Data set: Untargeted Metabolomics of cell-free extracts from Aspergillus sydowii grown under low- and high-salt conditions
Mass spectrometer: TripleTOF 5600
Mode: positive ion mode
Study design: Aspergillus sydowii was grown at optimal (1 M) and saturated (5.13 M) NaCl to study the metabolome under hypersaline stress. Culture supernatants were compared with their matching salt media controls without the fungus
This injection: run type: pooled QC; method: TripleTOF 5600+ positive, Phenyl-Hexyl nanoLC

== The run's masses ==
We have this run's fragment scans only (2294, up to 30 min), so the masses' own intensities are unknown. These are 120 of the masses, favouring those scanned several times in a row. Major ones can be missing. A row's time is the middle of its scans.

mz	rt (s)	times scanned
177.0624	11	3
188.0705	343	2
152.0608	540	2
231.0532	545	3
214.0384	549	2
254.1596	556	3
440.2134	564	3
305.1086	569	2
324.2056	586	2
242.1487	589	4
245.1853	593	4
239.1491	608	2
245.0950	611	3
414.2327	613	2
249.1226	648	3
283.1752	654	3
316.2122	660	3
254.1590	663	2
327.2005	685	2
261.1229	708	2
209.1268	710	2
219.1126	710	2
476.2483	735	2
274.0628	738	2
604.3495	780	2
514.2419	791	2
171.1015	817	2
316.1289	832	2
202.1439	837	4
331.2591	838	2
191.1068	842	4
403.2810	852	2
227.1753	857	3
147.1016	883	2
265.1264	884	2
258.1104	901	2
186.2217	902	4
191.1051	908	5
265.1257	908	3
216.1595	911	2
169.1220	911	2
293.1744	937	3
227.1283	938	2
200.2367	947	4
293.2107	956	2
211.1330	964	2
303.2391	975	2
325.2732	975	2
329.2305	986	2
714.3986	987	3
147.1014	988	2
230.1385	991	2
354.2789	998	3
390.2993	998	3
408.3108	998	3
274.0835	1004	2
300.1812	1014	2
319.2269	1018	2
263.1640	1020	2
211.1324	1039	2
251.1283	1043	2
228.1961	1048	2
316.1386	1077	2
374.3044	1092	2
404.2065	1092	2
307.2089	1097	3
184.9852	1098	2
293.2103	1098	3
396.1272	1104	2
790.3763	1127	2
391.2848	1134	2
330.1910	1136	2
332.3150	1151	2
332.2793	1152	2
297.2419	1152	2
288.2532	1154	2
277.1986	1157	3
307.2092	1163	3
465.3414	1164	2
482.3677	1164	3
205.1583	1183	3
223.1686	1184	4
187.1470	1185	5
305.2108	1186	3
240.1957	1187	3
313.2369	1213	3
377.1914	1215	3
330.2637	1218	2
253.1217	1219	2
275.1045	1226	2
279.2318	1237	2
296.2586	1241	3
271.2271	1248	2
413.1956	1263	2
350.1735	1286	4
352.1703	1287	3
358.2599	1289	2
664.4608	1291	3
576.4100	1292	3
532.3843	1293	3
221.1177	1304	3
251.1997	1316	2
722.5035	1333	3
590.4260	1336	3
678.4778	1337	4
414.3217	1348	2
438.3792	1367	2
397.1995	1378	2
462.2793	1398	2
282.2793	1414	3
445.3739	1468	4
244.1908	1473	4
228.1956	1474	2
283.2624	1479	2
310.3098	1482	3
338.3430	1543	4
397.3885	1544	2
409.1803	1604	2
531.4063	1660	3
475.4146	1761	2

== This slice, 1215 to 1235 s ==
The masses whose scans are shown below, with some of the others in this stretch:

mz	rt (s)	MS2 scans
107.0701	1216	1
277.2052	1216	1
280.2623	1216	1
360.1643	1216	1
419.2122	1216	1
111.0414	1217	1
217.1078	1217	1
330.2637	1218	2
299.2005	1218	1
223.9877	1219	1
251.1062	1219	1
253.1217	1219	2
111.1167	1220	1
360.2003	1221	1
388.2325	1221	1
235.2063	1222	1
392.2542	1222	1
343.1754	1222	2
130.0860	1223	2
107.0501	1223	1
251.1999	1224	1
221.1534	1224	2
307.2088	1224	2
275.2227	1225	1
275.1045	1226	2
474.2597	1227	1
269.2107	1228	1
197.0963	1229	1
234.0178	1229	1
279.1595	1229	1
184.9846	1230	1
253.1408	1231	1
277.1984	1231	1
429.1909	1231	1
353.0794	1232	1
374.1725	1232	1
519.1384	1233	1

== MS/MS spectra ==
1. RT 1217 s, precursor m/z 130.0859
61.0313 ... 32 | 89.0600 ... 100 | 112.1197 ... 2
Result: Ion formula C6H12NO2+; adduct and structure open. Estimated probability 1.00.
Peak assignments: 89.0600 C4H9O2+ loss of C2H3N

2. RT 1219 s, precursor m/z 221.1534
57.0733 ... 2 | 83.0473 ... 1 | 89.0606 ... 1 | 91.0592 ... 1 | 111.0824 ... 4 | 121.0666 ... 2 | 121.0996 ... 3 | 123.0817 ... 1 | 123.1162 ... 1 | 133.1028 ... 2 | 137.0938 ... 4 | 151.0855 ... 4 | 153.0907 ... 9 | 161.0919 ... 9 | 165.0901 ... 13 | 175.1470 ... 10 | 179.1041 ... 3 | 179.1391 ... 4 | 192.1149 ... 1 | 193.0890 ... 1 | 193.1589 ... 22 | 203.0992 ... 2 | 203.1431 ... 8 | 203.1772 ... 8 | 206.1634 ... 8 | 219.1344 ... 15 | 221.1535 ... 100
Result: Ion formula C14H21O2+; adduct and structure open. A better scan would help confirm this.

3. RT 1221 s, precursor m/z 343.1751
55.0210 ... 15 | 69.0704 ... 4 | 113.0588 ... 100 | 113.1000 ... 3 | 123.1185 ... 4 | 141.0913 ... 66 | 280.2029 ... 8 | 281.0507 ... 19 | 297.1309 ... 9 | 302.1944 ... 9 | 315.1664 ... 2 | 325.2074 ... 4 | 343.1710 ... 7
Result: Ion formula C17H27O7+; adduct and structure open. This ion alone may not settle the call. Estimated probability 0.96.
Peak assignments: 69.0704 C5H9+; 113.0588 C6H9O2+; 141.0913 C8H13O2+

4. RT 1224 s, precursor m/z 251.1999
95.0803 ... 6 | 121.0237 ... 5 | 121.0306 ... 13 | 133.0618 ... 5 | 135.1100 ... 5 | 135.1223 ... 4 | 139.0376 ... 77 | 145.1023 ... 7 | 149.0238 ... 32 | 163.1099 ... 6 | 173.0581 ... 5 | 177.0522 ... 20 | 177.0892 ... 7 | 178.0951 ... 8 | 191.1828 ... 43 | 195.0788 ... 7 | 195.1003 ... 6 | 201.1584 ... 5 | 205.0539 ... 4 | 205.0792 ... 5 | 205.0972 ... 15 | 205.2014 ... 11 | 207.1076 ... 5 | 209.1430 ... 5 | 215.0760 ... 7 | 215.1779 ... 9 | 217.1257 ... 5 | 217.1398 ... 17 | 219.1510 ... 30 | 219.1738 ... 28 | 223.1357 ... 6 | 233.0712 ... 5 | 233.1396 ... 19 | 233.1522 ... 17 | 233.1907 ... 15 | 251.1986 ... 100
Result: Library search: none. No formula scored well. Neutral losses: H2O to 233.1907, CH4O to 219.1738.

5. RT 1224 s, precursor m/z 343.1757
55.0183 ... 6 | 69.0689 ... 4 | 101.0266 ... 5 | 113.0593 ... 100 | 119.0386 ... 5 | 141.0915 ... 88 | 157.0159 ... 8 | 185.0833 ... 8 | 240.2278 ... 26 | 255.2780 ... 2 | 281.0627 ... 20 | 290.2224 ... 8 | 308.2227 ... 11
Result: Ion formula C17H27O7+; adduct and structure open. This ion alone may not settle the call. Estimated probability 0.91.
Peak assignments: 55.0183 C3H3O+; 113.0593 C6H9O2+; 141.0915 C8H13O2+

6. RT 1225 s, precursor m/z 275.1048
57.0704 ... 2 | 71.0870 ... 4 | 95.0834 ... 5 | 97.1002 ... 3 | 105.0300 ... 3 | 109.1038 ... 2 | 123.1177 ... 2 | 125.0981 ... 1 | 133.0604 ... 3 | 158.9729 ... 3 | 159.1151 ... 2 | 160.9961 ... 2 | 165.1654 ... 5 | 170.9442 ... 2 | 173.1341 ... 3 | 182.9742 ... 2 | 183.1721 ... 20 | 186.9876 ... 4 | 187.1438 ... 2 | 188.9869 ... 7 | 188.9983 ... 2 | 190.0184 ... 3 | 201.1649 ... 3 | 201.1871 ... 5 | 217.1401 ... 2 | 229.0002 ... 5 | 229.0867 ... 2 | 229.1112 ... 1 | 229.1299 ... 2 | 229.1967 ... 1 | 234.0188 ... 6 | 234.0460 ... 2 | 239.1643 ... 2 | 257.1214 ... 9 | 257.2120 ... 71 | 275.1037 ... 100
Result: Ion formula C17H16NaO2+; adduct and structure open. This ion alone may not settle the call.

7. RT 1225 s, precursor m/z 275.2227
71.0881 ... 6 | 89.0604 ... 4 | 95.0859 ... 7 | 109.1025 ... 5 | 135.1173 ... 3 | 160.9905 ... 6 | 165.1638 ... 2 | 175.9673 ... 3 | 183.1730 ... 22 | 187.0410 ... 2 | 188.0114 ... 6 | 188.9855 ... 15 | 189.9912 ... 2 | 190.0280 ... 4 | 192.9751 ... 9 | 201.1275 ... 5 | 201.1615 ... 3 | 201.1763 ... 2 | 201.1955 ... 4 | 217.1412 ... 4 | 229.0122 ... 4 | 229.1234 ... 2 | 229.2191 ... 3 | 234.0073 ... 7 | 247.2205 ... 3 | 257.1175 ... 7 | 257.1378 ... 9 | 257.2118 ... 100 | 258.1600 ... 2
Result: Tentatively the lipid MG 12:0 (C15H30O4, [M+H]+). Estimated probability 0.57.
Peak assignments: 95.0859 C7H11+; 109.1025 C8H13+; 257.2118 C15H29O3+ loss of H2O

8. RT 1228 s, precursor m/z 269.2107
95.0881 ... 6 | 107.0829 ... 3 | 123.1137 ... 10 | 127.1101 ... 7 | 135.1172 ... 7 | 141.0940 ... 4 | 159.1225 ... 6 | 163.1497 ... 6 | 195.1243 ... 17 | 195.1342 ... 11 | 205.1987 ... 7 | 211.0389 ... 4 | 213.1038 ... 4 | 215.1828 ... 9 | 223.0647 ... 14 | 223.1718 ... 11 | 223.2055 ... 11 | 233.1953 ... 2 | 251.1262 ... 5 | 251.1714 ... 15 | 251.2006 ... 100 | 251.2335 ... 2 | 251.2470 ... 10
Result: C16H29O3+; most likely C16H28O3 as [M+H]+. No structure assigned. Estimated probability 0.80.
Peak assignments: 135.1172 C10H15+; 223.2055 C15H27O+ loss of CH2O2; 251.2006 C16H27O2+ loss of H2O

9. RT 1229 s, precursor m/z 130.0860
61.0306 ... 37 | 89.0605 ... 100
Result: Ion formula C6H12NO2+; adduct and structure open. Estimated probability 1.00.
Peak assignments: 89.0605 C4H9O2+ loss of C2H3N

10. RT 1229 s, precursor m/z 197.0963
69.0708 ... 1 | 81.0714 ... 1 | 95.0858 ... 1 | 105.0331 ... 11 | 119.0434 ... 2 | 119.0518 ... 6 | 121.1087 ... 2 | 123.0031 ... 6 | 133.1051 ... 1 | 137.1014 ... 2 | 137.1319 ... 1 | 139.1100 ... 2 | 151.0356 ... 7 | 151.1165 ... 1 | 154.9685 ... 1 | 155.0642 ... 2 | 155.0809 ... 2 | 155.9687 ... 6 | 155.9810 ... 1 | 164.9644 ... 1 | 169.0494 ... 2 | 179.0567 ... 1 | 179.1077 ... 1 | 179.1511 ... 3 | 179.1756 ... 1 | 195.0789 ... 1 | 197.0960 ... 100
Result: Tentatively 1,2-Diphenylethanone, O=C(Cc1ccccc1)c1ccccc1 (C14H12O, [M+H]+).

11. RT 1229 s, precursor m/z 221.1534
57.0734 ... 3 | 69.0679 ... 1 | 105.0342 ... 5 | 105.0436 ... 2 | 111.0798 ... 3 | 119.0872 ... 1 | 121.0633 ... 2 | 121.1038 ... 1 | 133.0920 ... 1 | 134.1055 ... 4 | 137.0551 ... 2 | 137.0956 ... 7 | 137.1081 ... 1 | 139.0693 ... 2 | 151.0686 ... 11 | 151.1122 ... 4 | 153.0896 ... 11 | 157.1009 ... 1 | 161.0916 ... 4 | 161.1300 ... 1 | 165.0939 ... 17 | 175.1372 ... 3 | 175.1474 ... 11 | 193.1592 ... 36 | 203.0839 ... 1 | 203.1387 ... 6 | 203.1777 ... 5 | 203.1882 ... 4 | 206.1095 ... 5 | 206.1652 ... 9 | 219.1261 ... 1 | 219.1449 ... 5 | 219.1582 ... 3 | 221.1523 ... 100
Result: Ion formula C14H21O2+; adduct and structure open. A better scan would help confirm this.

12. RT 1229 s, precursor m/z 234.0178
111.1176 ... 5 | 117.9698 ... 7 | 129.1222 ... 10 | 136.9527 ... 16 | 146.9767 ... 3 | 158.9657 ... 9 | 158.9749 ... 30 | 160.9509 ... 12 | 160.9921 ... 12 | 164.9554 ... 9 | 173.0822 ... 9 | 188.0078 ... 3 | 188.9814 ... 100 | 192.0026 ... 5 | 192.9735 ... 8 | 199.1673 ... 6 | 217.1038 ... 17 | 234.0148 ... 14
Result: Likely inorganic or metal-containing ion. A better scan would help confirm this. Estimated probability 0.78.

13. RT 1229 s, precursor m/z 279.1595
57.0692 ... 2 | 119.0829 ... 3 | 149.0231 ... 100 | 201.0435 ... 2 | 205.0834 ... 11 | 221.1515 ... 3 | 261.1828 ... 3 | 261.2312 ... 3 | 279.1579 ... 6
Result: [M+H]+ of C16H22O4; a weak lead is Dibutyl phthalate, CCCCOC(=O)c1ccccc1C(=O)OCCCC or something close to it. Estimated probability 0.63. Likely class: Benzene and substituted derivatives.
Peak assignments: 149.0231 C8H5O3+; 279.1579 C16H23O4+ precursor
Structure candidates for C16H22O4 [M+H]+, most likely first: Dibutyl phthalate, CCCCOC(=O)c1ccccc1C(=O)OCCCC, p=0.43; Butyl isobutyl phthalate, CCCCOC(=O)c1ccccc1C(=O)OCC(C)C, p=0.11; Octyl hydrogen phthalate, CCCCCCCCOC(=O)c1ccccc1C(=O)O, p=0.06; Diisobutyl phthalate, CC(C)COC(=O)c1ccccc1C(=O)OCC(C)C, p=0.04; other, p=0.36

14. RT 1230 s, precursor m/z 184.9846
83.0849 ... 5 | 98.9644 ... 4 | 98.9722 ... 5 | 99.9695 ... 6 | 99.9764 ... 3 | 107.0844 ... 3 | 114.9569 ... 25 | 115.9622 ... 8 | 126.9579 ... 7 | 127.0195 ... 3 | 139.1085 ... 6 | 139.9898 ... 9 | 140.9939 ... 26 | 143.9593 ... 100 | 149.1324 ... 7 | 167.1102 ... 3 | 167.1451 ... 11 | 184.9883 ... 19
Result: Likely inorganic or metal-containing ion. Estimated probability 0.80.

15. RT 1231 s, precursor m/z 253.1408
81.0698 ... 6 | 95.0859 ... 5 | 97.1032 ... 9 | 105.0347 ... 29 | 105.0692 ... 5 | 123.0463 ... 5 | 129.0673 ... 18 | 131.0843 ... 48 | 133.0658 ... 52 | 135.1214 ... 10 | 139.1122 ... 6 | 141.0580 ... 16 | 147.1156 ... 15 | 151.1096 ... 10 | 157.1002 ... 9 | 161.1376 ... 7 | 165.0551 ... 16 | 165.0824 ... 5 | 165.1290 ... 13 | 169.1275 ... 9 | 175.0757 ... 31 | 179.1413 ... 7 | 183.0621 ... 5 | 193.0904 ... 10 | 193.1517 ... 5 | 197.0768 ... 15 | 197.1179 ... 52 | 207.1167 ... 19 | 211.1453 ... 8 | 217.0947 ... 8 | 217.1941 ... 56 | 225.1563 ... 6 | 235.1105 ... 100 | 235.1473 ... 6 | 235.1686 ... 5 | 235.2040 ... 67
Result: Best ion formula, uncertain: C12H22NaO4+. The call may need more than this one scan.

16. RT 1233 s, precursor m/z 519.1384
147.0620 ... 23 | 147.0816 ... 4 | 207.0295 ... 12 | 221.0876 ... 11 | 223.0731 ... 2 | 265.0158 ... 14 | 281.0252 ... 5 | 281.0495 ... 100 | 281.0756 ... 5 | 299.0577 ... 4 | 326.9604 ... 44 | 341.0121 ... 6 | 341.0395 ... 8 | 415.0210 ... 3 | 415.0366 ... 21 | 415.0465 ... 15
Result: Likely siloxane background ion. Estimated probability 0.95.

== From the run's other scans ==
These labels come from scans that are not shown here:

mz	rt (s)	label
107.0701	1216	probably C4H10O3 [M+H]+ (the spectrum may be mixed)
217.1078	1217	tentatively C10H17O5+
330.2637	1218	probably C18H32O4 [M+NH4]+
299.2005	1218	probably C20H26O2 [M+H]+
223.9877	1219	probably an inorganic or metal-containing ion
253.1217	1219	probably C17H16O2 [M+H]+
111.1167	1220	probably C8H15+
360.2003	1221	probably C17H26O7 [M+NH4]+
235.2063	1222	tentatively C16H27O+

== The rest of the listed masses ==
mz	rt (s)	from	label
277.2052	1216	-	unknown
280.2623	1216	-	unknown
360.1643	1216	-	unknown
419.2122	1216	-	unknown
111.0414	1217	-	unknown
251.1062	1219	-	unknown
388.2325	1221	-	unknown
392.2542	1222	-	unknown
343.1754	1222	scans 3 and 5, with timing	probably [M+H]+ of the molecule that gives 360.2003 (C17H26O7)
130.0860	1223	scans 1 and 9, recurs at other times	C6H12NO2+ (perhaps background, or a peak's tail)
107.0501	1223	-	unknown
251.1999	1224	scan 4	unknown
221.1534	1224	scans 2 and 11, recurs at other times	probably C14H21O2+ (perhaps background, or a peak's tail)
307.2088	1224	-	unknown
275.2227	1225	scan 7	tentatively MG 12:0, C15H30O4 [M+H]+
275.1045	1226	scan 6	probably C17H16NaO2+
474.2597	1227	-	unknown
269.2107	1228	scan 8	probably C16H28O3 [M+H]+
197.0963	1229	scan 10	tentatively 1,2-Diphenylethanone, C14H12O [M+H]+
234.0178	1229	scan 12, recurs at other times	probably an inorganic or metal-containing ion (perhaps background, or a peak's tail)
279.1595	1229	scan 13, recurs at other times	tentatively Dibutyl phthalate or an isomer, C16H22O4 [M+H]+, usually a lab contaminant (perhaps background, or a peak's tail)
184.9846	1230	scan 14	probably an inorganic or metal-containing ion
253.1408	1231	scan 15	tentatively C12H22NaO4+
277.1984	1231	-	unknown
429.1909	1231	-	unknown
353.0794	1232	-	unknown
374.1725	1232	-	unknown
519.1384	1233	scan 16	probably a siloxane background ion

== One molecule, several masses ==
- At 1221 s, 2 masses probably come from one molecule, C17H26O7: 360.2003 [M+NH4]+ and 343.1754 [M+H]+.